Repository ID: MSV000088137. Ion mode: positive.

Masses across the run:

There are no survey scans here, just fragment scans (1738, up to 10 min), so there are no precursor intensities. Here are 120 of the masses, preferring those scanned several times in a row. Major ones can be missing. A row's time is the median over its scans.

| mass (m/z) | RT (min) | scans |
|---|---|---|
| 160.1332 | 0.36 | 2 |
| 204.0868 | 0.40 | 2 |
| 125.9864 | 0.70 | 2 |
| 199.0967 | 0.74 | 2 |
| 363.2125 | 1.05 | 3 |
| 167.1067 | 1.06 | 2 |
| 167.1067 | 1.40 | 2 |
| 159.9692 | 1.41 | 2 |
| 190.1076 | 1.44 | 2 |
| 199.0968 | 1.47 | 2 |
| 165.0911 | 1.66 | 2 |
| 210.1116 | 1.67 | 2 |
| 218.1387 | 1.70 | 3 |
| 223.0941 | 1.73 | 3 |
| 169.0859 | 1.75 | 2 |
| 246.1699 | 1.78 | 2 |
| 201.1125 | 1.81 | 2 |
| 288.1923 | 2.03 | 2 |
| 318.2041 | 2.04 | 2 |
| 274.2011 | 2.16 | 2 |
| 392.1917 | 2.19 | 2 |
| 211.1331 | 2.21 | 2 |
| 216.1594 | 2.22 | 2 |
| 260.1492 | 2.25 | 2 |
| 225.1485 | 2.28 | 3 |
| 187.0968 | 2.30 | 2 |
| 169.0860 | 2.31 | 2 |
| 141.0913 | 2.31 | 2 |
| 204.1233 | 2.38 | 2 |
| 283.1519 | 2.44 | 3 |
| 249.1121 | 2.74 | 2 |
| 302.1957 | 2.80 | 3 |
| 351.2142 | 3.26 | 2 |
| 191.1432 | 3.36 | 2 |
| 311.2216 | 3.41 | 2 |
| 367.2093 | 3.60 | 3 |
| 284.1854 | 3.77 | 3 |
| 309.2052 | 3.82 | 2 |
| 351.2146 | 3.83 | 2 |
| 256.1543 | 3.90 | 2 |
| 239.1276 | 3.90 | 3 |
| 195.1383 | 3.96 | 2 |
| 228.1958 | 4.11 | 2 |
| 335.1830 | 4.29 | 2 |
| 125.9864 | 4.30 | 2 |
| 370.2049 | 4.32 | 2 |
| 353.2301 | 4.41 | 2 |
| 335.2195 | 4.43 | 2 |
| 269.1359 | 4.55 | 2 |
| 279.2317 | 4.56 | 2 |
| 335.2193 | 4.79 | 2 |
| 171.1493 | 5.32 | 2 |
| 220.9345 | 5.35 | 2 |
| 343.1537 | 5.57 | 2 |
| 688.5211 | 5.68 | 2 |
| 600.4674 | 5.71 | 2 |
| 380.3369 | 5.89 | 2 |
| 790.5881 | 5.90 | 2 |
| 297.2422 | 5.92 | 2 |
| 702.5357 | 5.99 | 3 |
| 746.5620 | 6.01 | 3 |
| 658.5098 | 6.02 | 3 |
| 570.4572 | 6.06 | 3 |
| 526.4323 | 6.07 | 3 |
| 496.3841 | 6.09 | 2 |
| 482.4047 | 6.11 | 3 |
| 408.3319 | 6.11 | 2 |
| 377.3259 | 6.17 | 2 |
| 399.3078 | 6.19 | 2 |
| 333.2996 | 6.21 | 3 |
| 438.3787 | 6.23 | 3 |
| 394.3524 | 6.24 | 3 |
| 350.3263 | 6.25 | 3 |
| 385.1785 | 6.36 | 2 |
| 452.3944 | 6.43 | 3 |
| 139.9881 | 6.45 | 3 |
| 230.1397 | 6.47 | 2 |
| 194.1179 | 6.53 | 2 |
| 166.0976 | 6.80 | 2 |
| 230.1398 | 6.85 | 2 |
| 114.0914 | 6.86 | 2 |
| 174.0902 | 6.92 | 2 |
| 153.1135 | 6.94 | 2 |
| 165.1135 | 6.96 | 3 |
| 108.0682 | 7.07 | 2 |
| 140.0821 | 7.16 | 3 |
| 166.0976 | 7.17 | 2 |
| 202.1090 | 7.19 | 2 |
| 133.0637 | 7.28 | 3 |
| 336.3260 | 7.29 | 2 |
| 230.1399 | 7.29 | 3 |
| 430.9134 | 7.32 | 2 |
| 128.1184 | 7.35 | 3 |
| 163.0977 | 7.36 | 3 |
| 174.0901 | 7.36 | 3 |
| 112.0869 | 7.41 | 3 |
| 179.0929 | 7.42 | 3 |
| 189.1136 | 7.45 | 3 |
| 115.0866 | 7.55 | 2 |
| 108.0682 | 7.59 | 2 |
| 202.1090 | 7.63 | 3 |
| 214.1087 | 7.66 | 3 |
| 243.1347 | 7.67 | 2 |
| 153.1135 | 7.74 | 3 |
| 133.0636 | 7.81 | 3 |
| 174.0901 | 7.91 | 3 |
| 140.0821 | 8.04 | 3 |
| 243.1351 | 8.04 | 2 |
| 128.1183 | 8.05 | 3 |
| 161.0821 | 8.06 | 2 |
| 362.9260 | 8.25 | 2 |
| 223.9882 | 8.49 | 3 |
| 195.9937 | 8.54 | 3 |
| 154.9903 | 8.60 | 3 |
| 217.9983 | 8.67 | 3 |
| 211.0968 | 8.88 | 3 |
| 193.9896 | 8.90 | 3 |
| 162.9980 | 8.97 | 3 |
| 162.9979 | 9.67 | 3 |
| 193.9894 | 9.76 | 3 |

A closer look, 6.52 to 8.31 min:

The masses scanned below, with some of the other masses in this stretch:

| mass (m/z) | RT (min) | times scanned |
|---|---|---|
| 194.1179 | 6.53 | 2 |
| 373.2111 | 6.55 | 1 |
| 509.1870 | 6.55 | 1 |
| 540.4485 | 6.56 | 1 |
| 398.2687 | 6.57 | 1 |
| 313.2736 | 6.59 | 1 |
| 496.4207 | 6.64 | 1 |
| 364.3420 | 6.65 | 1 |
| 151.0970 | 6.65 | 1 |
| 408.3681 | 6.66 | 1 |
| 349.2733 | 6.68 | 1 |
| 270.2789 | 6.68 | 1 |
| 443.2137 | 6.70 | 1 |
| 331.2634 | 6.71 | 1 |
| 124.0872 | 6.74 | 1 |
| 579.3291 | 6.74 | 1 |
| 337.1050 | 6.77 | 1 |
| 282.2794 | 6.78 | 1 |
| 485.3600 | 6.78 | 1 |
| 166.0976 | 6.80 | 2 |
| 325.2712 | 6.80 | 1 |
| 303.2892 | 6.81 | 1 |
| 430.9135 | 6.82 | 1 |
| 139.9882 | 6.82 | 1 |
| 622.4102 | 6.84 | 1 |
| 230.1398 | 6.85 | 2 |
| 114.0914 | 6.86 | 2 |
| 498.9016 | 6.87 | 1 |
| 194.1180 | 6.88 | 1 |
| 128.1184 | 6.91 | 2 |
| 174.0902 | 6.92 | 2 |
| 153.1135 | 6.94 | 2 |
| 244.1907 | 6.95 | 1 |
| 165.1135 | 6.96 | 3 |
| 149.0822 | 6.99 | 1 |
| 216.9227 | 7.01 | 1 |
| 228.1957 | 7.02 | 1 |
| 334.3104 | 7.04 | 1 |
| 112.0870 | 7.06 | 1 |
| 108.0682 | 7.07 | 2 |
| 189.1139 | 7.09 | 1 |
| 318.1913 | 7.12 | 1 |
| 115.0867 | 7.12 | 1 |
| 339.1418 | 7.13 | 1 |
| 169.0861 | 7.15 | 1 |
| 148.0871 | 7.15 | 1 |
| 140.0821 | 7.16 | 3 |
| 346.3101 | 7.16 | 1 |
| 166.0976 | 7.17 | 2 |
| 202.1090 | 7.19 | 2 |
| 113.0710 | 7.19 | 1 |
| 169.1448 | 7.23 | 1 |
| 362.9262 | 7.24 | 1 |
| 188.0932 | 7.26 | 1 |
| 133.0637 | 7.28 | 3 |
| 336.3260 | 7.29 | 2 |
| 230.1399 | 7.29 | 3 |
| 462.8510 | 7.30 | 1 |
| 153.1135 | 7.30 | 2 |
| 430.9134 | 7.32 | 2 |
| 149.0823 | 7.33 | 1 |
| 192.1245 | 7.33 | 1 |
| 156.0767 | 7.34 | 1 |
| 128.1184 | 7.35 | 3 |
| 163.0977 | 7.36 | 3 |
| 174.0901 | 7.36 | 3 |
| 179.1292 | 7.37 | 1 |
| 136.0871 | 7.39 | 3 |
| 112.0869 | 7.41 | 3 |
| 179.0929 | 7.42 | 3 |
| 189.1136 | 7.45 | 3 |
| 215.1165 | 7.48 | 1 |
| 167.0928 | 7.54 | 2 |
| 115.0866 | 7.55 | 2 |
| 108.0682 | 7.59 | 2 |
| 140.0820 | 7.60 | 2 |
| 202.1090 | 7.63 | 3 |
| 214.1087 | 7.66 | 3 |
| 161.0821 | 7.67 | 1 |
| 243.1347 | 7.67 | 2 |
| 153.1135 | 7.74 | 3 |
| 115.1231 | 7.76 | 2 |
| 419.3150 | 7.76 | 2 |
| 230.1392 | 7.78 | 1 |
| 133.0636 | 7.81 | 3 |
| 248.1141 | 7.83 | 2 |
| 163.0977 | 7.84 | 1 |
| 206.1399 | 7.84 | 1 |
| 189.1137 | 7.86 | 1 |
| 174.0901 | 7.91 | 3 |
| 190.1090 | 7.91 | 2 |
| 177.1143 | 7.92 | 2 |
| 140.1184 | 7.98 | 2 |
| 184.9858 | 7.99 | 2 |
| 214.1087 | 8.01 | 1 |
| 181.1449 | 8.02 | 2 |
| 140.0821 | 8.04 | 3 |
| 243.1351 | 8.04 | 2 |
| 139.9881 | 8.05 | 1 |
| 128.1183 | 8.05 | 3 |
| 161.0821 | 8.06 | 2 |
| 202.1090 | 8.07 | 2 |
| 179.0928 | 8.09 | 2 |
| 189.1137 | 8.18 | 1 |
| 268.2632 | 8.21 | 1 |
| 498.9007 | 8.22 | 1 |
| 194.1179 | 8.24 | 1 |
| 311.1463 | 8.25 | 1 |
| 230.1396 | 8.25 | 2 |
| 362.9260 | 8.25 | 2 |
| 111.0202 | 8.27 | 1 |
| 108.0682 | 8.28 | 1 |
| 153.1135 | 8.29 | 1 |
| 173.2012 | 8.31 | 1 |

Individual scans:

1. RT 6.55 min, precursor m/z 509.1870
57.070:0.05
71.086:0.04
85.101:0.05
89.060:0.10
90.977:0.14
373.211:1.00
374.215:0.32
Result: Fragments with one fitting formula: 89.060 C4H9O2+, 85.101 C6H13+, 57.070 C4H9+.

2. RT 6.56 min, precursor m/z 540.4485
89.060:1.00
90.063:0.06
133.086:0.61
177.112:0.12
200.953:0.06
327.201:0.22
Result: [M+NH4]+ of C28H58O8; a weak lead is CCCCCCCCCCCCCCOCCOCCOCCOCCOCCOCCOCCO or something close to it. Likely class: Organooxygen compounds.
Fragment ions:
  327.201: C14H31O8+

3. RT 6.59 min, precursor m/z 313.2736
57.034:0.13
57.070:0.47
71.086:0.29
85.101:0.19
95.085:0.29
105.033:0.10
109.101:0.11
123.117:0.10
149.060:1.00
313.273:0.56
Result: Composition C19H37O3+; not identified further. Likely class: Glycerolipids.
Fragment ions:
  57.034: C3H5O+
  57.070: C4H9+
  71.086: C5H11+
  85.101: C6H13+
  95.085: C7H11+
  109.101: C8H13+
  123.117: C9H15+
  313.273: precursor

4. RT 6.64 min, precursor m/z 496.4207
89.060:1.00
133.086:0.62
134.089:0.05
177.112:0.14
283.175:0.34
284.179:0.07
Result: C26H58NO7+; most likely C26H54O7 as [M+NH4]+. No structure assigned. Likely class: Organooxygen compounds.
Fragment ions:
  283.175: C12H27O7+

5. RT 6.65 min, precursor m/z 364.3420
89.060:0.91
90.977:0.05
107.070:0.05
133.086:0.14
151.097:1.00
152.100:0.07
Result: [M+NH4]+ of C20H42O4; a weak lead is 2-[2-(2-tetradecoxyethoxy)ethoxy]ethanol, CCCCCCCCCCCCCCOCCOCCOCCO or something close to it. Likely class: Organooxygen compounds.
Fragment ions:
  107.070: C4H11O3+
  151.097: C6H15O4+

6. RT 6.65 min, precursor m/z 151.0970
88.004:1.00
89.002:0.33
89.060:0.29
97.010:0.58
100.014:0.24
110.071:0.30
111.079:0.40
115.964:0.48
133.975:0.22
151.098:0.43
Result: Best ion formula, uncertain: C6H15O4+. A better scan would help confirm this. Some main peaks are unassigned, so the spectrum may be mixed.

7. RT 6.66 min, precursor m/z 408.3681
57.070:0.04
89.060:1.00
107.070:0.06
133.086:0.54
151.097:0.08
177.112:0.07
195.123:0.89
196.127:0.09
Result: [M+NH4]+ of C22H46O5; a weak lead is 2-[2-[2-(2-tetradecoxyethoxy)ethoxy]ethoxy]ethanol, CCCCCCCCCCCCCCOCCOCCOCCOCCO or something close to it. Likely class: Organooxygen compounds.
Fragment ions:
  57.070: C4H9+
  107.070: C4H11O3+
  151.097: C6H15O4+
  195.123: C8H19O5+

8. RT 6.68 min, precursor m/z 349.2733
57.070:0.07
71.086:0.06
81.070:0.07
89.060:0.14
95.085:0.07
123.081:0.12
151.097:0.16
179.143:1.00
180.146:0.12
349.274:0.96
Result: Composition C22H37O3+; not identified further.
Fragment ions:
  57.070: C4H9+
  71.086: C5H11+
  81.070: C6H9+
  95.085: C7H11+
  123.081: C8H11O+
  179.143: C12H19O+
  349.274: precursor

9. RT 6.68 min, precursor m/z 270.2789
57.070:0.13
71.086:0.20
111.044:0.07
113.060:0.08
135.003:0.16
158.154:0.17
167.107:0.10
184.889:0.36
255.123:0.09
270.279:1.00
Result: Composition C17H36NO+; not identified further. A better scan would help confirm this.

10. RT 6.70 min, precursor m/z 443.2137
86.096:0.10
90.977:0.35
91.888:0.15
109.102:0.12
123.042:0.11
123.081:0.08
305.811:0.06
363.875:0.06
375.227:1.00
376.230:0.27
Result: Fragments with one fitting formula: 123.081 C8H11O+, 109.102 C8H13+, 86.096 C5H12N+.

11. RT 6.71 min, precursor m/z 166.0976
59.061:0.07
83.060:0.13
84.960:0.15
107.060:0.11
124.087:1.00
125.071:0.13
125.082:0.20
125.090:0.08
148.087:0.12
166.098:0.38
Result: C8H12N3O+; most likely C8H11N3O as [M+H]+. No structure assigned.
Ranked candidates for C8H11N3O [M+H]+:
  N-(2,5-dimethylpyrimidin-4-yl)acetamide, CC(=O)Nc1nc(C)ncc1C (in silico) 0.09
  CC(=O)Nc1cnc(C)nc1C (in silico) 0.04
  CC(=O)Nc1nc(C)cnc1C (in silico) 0.04
  none of these 0.83
Fragment ions:
  59.061: C2H7N2+
  83.060: C4H7N2+
  107.060: C6H7N2+
  124.087: C6H10N3+
  125.071: C6H9N2O+
  148.087: C8H10N3+
  166.098: precursor

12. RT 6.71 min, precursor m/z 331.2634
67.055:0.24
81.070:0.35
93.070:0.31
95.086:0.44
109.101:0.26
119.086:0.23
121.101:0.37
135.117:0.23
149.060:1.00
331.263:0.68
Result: Tentatively the lipid FA 22:4;O (C22H36O3, [M+H-H2O]+).
Fragment ions:
  67.055: C5H7+
  81.070: C6H9+
  93.070: C7H9+
  95.086: C7H11+
  109.101: C8H13+
  119.086: C9H11+
  121.101: C9H13+
  135.117: C10H15+
  149.060: C9H9O2+
  331.263: precursor

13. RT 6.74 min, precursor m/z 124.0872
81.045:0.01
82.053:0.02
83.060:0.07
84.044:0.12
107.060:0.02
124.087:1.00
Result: Composition C6H10N3+; not identified further.

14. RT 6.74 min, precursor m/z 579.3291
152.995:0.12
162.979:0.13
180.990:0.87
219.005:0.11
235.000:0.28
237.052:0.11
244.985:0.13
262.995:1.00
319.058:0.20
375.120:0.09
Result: C28H52O10P+; most likely C28H51O10P as [M+H]+. No structure assigned.
Ranked candidates for C28H51O10P [M+H]+:
  CCCCOC(=O)CC(C(=O)OCCCC)P(=O)(OCCCC)C(CC(=O)OCCCC)C(=O)OCCCC (in silico) 0.18
  none of these 0.82
Fragment ions:
  152.995: C3H6O5P+
  162.979: C4H4O5P+
  180.990: C4H6O6P+
  219.005: C7H8O6P+
  235.000: C7H8O7P+
  237.052: C8H14O6P+
  244.985: C8H6O7P+
  262.995: C8H8O8P+

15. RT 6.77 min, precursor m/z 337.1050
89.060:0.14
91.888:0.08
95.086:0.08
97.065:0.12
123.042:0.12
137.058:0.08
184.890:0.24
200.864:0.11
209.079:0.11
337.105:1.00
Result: Best ion formula, uncertain: C18H18NaO5+. A better scan would help confirm this.

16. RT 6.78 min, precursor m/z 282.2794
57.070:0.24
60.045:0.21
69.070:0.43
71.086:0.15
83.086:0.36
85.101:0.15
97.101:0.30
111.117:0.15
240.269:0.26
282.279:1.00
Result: Composition C18H36NO+; not identified further.
Ranked candidates:
  CCCCCCC=CCCCCCCCCNC(C)=O as [M+H]+ (in silico) 0.08
  N-[(2S,3R)-3-hydroxyhexadecan-2-yl]acetamide, CCCCCCCCCCCCCC(O)C(C)NC(C)=O as [M+H-H2O]+ 0.04
  none of these 0.88
Fragment ions:
  57.070: C4H9+
  60.045: C2H6NO+
  69.070: C5H9+
  71.086: C5H11+
  83.086: C6H11+
  85.101: C6H13+
  97.101: C7H13+
  111.117: C8H15+
  240.269: C16H34N+
  282.279: precursor

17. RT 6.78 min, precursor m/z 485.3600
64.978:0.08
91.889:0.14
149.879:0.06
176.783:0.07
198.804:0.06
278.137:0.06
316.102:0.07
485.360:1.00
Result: Composition C29H50NaO4+; not identified further. Another ion of the same compound would help confirm this.

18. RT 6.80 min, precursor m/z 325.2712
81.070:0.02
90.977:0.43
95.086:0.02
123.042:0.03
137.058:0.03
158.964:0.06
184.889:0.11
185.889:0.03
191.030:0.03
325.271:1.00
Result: Composition C18H38NaO3+; not identified further. Another ion of the same compound would help confirm this.

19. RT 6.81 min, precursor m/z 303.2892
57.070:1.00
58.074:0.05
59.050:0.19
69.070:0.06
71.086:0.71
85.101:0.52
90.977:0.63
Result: [M+H]+ of C18H38O3; a weak lead is 1-(1-dodecoxypropan-2-yloxy)propan-2-ol, CCCCCCCCCCCCOCC(C)OCC(C)O or something close to it. Likely class: Organooxygen compounds.
Fragment ions:
  57.070: C4H9+
  59.050: C3H7O+
  69.070: C5H9+
  71.086: C5H11+
  85.101: C6H13+

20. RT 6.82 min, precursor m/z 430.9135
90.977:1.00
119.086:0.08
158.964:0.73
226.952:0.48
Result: Reads as salt cluster ion.

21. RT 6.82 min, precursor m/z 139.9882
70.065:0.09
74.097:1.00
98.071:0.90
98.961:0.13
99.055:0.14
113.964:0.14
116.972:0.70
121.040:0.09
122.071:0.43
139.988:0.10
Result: Unknown.

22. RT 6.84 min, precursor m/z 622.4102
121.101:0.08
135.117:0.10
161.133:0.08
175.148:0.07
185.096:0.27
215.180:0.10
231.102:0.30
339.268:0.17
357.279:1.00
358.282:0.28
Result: C38H56NO6+; most likely C38H52O6 as [M+NH4]+. No structure assigned. Likely class: Steroids and steroid derivatives.
Ranked candidates for C38H52O6 [M+NH4]+:
  COc1ccc2cc(C(C)C(=O)OC3CCC4(C)C(C3)CC(O)C3C4CCC4(C)C(C(C)CCC(=O)O)CCC34)ccc2c1 (in silico) 0.09
  COc1ccc2cc(C(C)C(=O)OC3CCC4(C)C(CCC5C4CC(O)C4(C)C(C(C)CCC(=O)O)CCC54)C3)ccc2c1 (in silico) 0.03
  none of these 0.88
Fragment ions:
  121.101: C9H13+
  135.117: C10H15+
  161.133: C12H17+
  175.148: C13H19+
  185.096: C13H13O+
  215.180: C16H23+
  231.102: C14H15O3+
  339.268: C24H35O+
  357.279: C24H37O2+

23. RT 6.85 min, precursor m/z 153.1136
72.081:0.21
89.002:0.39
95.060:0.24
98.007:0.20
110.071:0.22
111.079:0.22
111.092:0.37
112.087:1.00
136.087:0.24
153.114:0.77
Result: Composition C7H13N4+; not identified further.
Fragment ions:
  72.081: C4H10N+
  95.060: C5H7N2+
  110.071: C5H8N3+
  111.092: C6H11N2+
  112.087: C5H10N3+
  136.087: C7H10N3+
  153.114: precursor

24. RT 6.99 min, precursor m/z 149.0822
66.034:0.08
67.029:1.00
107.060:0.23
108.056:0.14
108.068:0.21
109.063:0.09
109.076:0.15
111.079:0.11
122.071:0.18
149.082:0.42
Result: Composition C7H9N4+; not identified further.
Fragment ions:
  66.034: C4H4N+
  67.029: C3H3N2+
  107.060: C6H7N2+
  108.056: C5H6N3+
  108.068: C6H8N2+•
  109.076: C6H9N2+
  122.071: C6H8N3+
  149.082: precursor

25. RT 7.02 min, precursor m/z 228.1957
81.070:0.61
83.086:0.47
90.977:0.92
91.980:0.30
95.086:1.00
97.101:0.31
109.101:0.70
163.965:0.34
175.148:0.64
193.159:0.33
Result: Composition C13H26NO2+; not identified further.
Fragment ions:
  81.070: C6H9+
  83.086: C6H11+
  95.086: C7H11+
  97.101: C7H13+
  109.101: C8H13+
  175.148: C13H19+
  193.159: C13H21O+

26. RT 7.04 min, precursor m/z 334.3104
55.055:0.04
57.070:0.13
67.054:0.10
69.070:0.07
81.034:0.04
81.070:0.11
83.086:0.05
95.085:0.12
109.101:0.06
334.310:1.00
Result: Composition C22H40NO+; not identified further. Likely class: Fatty Acyls.
Fragment ions:
  55.055: C4H7+
  57.070: C4H9+
  67.054: C5H7+
  69.070: C5H9+
  81.034: C5H5O+
  81.070: C6H9+
  83.086: C6H11+
  95.085: C7H11+
  109.101: C8H13+
  334.310: precursor

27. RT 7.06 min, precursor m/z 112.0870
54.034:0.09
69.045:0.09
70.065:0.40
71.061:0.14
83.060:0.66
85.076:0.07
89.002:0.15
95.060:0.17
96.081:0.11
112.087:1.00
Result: Composition C5H10N3+; not identified further.
Fragment ions:
  54.034: C3H4N+
  69.045: C3H5N2+
  70.065: C4H8N+
  71.061: C3H7N2+
  83.060: C4H7N2+
  85.076: C4H9N2+
  95.060: C5H7N2+
  112.087: precursor

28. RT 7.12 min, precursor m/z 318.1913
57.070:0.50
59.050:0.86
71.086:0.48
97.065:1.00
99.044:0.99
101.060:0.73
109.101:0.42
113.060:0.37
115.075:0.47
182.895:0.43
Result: Composition C15H28NO6+; not identified further.
Fragment ions:
  57.070: C4H9+
  59.050: C3H7O+
  71.086: C5H11+
  97.065: C6H9O+
  99.044: C5H7O2+
  101.060: C5H9O2+
  109.101: C8H13+
  113.060: C6H9O2+
  115.075: C6H11O2+

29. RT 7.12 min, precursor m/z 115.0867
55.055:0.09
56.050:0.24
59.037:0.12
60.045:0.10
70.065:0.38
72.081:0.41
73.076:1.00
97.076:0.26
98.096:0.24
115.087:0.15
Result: C5H11N2O+; most likely C5H10N2O as [M+H]+. No structure assigned.
Fragment ions:
  55.055: C4H7+
  56.050: C3H6N+
  60.045: C2H6NO+
  70.065: C4H8N+
  72.081: C4H10N+
  73.076: C3H9N2+
  97.076: C5H9N2+
  115.087: precursor

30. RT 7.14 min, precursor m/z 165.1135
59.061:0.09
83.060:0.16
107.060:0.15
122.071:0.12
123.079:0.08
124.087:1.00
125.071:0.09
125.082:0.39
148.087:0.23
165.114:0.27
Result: Composition C8H13N4+; not identified further.
Fragment ions:
  59.061: C2H7N2+
  83.060: C4H7N2+
  107.060: C6H7N2+
  122.071: C6H8N3+
  124.087: C6H10N3+
  125.082: C5H9N4+
  148.087: C8H10N3+
  165.114: precursor

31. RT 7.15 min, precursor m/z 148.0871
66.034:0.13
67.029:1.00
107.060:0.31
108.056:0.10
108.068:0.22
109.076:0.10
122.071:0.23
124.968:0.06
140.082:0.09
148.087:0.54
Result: Composition C8H10N3+; not identified further.
Fragment ions:
  66.034: C4H4N+
  67.029: C3H3N2+
  107.060: C6H7N2+
  108.056: C5H6N3+
  108.068: C6H8N2+•
  109.076: C6H9N2+
  122.071: C6H8N3+
  148.087: precursor

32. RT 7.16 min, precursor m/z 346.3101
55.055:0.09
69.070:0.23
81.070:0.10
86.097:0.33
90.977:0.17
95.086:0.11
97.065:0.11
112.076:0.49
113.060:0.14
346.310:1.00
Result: C23H40NO+; most likely C23H39NO as [M+H]+. No structure assigned. Likely class: Piperidines.
Fragment ions:
  55.055: C4H7+
  69.070: C5H9+
  81.070: C6H9+
  86.097: C5H12N+
  95.086: C7H11+
  97.065: C6H9O+
  112.076: C6H10NO+
  346.310: precursor

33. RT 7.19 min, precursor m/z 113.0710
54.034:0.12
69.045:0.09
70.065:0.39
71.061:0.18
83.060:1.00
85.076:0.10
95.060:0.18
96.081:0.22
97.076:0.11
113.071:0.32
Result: C5H9N2O+; most likely C5H8N2O as [M+H]+. No structure assigned.
Fragment ions:
  54.034: C3H4N+
  69.045: C3H5N2+
  70.065: C4H8N+
  71.061: C3H7N2+
  83.060: C4H7N2+
  85.076: C4H9N2+
  95.060: C5H7N2+
  113.071: precursor

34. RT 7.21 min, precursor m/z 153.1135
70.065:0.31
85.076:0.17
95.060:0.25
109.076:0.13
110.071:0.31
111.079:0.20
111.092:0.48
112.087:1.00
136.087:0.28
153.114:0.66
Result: Composition C7H13N4+; not identified further.
Fragment ions:
  70.065: C4H8N+
  85.076: C4H9N2+
  95.060: C5H7N2+
  109.076: C6H9N2+
  110.071: C5H8N3+
  111.092: C6H11N2+
  112.087: C5H10N3+
  136.087: C7H10N3+
  153.114: precursor

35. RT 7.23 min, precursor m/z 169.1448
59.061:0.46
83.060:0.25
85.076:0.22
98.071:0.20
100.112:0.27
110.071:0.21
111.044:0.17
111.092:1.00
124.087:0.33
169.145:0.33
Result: C8H17N4+; most likely C8H16N4 as [M+H]+. No structure assigned.
Fragment ions:
  59.061: C2H7N2+
  83.060: C4H7N2+
  85.076: C4H9N2+
  98.071: C4H8N3+
  100.112: C6H14N+
  110.071: C5H8N3+
  111.092: C6H11N2+
  124.087: C6H10N3+
  169.145: precursor

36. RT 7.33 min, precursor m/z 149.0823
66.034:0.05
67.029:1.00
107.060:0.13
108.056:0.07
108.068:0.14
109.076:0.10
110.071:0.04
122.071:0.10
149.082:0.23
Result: Composition C7H9N4+; not identified further.
Fragment ions:
  66.034: C4H4N+
  67.029: C3H3N2+
  107.060: C6H7N2+
  108.056: C5H6N3+
  108.068: C6H8N2+•
  109.076: C6H9N2+
  110.071: C5H8N3+
  122.071: C6H8N3+
  149.082: precursor

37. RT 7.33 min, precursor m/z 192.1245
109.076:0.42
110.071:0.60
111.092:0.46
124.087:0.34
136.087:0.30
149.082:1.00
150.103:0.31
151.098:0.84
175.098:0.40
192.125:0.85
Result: Best ion formula, uncertain: C9H14N5+.
Fragment ions:
  109.076: C6H9N2+
  110.071: C5H8N3+
  111.092: C6H11N2+
  124.087: C6H10N3+
  136.087: C7H10N3+
  149.082: C7H9N4+
  150.103: C8H12N3+
  151.098: C7H11N4+
  175.098: C9H11N4+
  192.125: precursor

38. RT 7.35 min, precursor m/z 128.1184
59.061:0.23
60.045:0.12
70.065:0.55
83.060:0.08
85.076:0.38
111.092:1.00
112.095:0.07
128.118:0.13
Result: Composition C6H14N3+; not identified further.
Ranked candidates for C6H13N3 [M+H]+:
  2-(2-methyl-4,5-dihydroimidazol-1-yl)ethanamine, CC1=NCCN1CCN 0.10
  none of these 0.90
Fragment ions:
  59.061: C2H7N2+
  70.065: C4H8N+
  83.060: C4H7N2+
  85.076: C4H9N2+
  111.092: C6H11N2+
  128.118: precursor

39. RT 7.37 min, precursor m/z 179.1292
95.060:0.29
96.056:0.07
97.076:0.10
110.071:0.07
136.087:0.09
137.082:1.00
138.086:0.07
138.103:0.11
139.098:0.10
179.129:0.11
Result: Composition C9H15N4+; not identified further.
Fragment ions:
  95.060: C5H7N2+
  96.056: C4H6N3+
  97.076: C5H9N2+
  110.071: C5H8N3+
  136.087: C7H10N3+
  137.082: C6H9N4+
  138.103: C7H12N3+
  139.098: C6H11N4+
  179.129: precursor

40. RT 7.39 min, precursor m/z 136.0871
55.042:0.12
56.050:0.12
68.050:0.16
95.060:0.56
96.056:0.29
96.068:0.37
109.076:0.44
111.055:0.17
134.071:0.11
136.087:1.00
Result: Composition C7H10N3+; not identified further.
Fragment ions:
  56.050: C3H6N+
  68.050: C4H6N+
  95.060: C5H7N2+
  96.056: C4H6N3+
  109.076: C6H9N2+
  136.087: precursor

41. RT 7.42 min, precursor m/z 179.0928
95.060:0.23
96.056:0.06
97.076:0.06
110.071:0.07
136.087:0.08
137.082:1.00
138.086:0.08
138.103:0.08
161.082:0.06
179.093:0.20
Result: Composition C8H11N4O+; not identified further.
Fragment ions:
  95.060: C5H7N2+
  96.056: C4H6N3+
  97.076: C5H9N2+
  110.071: C5H8N3+
  136.087: C7H10N3+
  137.082: C6H9N4+
  161.082: C8H9N4+
  179.093: precursor

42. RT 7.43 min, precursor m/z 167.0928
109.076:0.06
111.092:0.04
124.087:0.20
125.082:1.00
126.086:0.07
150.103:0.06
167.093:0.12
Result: C7H11N4O+; most likely C7H10N4O as [M+H]+. No structure assigned. Likely class: Organonitrogen compounds.
Ranked candidates for C7H10N4O [M+H]+:
  CC(=O)Nc1nc(C)nc(C)n1 (in silico) 0.06
  CC(=O)Nc1nnc(C)c(C)n1 (in silico) 0.05
  N-[6-(methylamino)pyrimidin-4-yl]acetamide, CNc1cc(NC(C)=O)ncn1 0.04
  none of these 0.85
Fragment ions:
  109.076: C6H9N2+
  111.092: C6H11N2+
  124.087: C6H10N3+
  125.082: C5H9N4+
  167.093: precursor

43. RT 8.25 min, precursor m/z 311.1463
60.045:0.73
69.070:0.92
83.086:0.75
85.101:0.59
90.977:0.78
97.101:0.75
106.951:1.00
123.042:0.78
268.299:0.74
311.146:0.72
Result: Best ion formula, uncertain: C14H24NaO6+. The call may need more than this one scan.
Fragment ions:
  69.070: C5H9+
  83.086: C6H11+
  85.101: C6H13+
  97.101: C7H13+
  123.042: C5H8NaO2+
  311.146: precursor

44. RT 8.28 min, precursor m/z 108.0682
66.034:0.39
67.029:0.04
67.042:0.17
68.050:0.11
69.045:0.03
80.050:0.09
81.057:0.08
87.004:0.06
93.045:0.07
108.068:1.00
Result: Neutral losses: HCN to 81.057. Fragments with one fitting formula: 93.045 C5H5N2+, 80.050 C5H6N+, 69.045 C3H5N2+, 68.050 C4H6N+, 67.029 C3H3N2+, 66.034 C4H4N+.

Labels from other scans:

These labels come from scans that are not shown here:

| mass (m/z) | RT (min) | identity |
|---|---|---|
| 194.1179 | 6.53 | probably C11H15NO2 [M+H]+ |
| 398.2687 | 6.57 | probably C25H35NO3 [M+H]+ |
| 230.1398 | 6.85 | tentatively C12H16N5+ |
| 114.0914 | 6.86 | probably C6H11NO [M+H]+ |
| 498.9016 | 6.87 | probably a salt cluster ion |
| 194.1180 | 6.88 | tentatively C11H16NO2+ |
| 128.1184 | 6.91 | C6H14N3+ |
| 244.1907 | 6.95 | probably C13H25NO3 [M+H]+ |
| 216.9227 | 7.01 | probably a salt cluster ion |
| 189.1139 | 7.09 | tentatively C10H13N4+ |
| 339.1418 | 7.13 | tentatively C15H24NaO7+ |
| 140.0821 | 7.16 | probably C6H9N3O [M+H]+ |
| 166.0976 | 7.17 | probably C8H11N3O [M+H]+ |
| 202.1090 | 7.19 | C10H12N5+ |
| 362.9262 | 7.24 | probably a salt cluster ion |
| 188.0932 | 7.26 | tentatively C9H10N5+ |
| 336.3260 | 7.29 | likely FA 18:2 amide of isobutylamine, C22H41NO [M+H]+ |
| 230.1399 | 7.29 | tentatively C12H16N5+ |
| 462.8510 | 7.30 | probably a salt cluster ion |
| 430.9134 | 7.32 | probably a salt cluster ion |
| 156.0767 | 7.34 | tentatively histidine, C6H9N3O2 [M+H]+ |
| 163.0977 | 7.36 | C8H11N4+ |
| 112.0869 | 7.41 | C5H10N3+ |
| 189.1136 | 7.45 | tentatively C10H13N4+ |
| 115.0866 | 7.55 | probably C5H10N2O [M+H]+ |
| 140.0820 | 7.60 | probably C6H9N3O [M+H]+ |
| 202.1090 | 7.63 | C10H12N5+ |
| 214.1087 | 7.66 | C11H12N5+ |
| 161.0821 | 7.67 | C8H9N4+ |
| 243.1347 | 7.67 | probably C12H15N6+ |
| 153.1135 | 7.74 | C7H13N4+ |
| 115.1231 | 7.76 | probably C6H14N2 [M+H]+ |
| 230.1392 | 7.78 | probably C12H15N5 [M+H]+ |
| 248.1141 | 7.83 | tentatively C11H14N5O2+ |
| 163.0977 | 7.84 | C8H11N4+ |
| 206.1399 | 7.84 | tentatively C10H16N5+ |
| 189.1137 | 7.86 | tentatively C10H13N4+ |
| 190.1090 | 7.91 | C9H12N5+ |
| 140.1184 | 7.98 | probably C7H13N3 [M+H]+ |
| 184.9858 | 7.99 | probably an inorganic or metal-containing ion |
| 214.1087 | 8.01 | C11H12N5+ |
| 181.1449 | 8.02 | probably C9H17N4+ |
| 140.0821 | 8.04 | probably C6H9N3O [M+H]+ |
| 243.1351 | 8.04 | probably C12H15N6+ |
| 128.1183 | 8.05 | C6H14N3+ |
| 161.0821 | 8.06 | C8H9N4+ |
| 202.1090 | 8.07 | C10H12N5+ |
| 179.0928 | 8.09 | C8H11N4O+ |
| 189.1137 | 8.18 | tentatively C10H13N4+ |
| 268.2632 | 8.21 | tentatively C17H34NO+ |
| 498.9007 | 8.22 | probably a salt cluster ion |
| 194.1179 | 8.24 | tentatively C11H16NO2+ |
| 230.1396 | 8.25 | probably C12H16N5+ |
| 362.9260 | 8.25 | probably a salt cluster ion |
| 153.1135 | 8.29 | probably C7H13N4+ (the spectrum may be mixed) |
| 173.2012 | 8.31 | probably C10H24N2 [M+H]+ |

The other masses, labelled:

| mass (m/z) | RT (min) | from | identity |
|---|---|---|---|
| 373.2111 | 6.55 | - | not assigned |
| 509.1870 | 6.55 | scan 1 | not assigned |
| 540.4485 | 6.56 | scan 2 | tentatively CCCCCCCCCCCCCCOCCOCCOCCOCCOCCOCCOCCO or an isomer, C28H58O8 [M+NH4]+, usually a lab contaminant |
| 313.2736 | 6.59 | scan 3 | C19H37O3+ |
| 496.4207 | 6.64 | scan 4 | probably C26H54O7 [M+NH4]+, in a PEG-type series, so probably a contaminant |
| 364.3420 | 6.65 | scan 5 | tentatively 2-[2-(2-tetradecoxyethoxy)ethoxy]ethanol or an isomer, C20H42O4 [M+NH4]+, usually a lab contaminant |
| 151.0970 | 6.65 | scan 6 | tentatively C6H15O4+ (the spectrum may be mixed) |
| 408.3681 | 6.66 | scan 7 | tentatively 2-[2-[2-(2-tetradecoxyethoxy)ethoxy]ethoxy]ethanol or an isomer, C22H46O5 [M+NH4]+, usually a lab contaminant |
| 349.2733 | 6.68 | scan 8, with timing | probably [M+H]+ of the molecule that gives 331.2634 (tentatively FA 22:4;O) |
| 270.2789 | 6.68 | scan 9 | probably C17H36NO+ |
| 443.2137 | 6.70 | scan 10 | not assigned |
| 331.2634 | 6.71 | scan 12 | tentatively FA 22:4;O, C22H36O3 [M+H-H2O]+ |
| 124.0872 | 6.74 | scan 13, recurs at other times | probably C6H10N3+ (perhaps background, or a peak's tail) |
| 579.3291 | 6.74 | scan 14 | probably C28H51O10P [M+H]+ |
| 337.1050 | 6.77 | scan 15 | tentatively C18H18NaO5+ |
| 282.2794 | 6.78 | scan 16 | C18H36NO+ |
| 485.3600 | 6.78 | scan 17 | probably C29H50NaO4+ |
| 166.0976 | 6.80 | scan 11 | probably C8H11N3O [M+H]+ |
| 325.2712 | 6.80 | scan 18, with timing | probably [M+Na]+ of the molecule that gives 303.2892 (tentatively 1-(1-dodecoxypropan-2-yloxy)propan-2-ol or an isomer), usually a lab contaminant |
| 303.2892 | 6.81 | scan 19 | tentatively 1-(1-dodecoxypropan-2-yloxy)propan-2-ol or an isomer, C18H38O3 [M+H]+, usually a lab contaminant |
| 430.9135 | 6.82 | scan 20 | probably a salt cluster ion |
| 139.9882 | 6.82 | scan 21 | not assigned |
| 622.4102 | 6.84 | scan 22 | probably C38H52O6 [M+NH4]+ |
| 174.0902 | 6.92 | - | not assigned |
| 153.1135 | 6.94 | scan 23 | C7H13N4+ |
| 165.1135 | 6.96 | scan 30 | C8H13N4+ |
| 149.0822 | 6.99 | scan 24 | C7H9N4+ |
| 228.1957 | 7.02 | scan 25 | C13H26NO2+ |
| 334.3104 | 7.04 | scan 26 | C22H40NO+ |
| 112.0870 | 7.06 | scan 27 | C5H10N3+ |
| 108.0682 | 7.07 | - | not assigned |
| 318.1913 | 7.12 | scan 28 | C15H28NO6+ |
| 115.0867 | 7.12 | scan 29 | probably C5H10N2O [M+H]+ |
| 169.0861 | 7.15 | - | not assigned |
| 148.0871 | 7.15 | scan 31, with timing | probably [M+H-H2O]+ of the molecule that gives 166.0976 (C8H11N3O) |
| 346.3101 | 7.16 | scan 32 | probably C23H39NO [M+H]+ |
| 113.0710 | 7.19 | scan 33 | probably C5H8N2O [M+H]+ |
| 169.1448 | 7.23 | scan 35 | probably C8H16N4 [M+H]+ |
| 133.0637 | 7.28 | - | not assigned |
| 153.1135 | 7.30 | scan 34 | C7H13N4+ |
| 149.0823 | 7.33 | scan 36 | C7H9N4+ |
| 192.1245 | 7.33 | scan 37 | tentatively C9H14N5+ |
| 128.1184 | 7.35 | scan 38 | C6H14N3+ |
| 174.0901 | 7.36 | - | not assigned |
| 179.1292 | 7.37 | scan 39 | C9H15N4+ |
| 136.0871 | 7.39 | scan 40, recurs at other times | C7H10N3+ (perhaps background, or a peak's tail) |
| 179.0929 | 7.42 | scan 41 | C8H11N4O+ |
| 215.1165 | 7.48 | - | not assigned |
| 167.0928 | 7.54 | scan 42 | probably C7H10N4O [M+H]+ |
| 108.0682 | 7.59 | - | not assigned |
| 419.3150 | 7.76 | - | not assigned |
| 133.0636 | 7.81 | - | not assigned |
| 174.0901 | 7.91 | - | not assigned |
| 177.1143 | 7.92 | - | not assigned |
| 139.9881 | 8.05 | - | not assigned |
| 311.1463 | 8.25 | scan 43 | tentatively C14H24NaO6+ |
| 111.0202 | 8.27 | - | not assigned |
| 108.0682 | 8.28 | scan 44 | not assigned |

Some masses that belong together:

- At 6.71 min, 2 masses probably come from one molecule, tentatively FA 22:4;O (C22H36O3): 331.2634 [M+H-H2O]+ and 349.2733 [M+H]+.
- At 6.81 min, 2 masses probably come from one molecule, tentatively 1-(1-dodecoxypropan-2-yloxy)propan-2-ol or an isomer (C18H38O3), usually a lab contaminant: 303.2892 [M+H]+ and 325.2712 [M+Na]+.
- At 7.17 min, 2 masses probably come from one molecule, C8H11N3O: 166.0976 [M+H]+ and 148.0871 [M+H-H2O]+.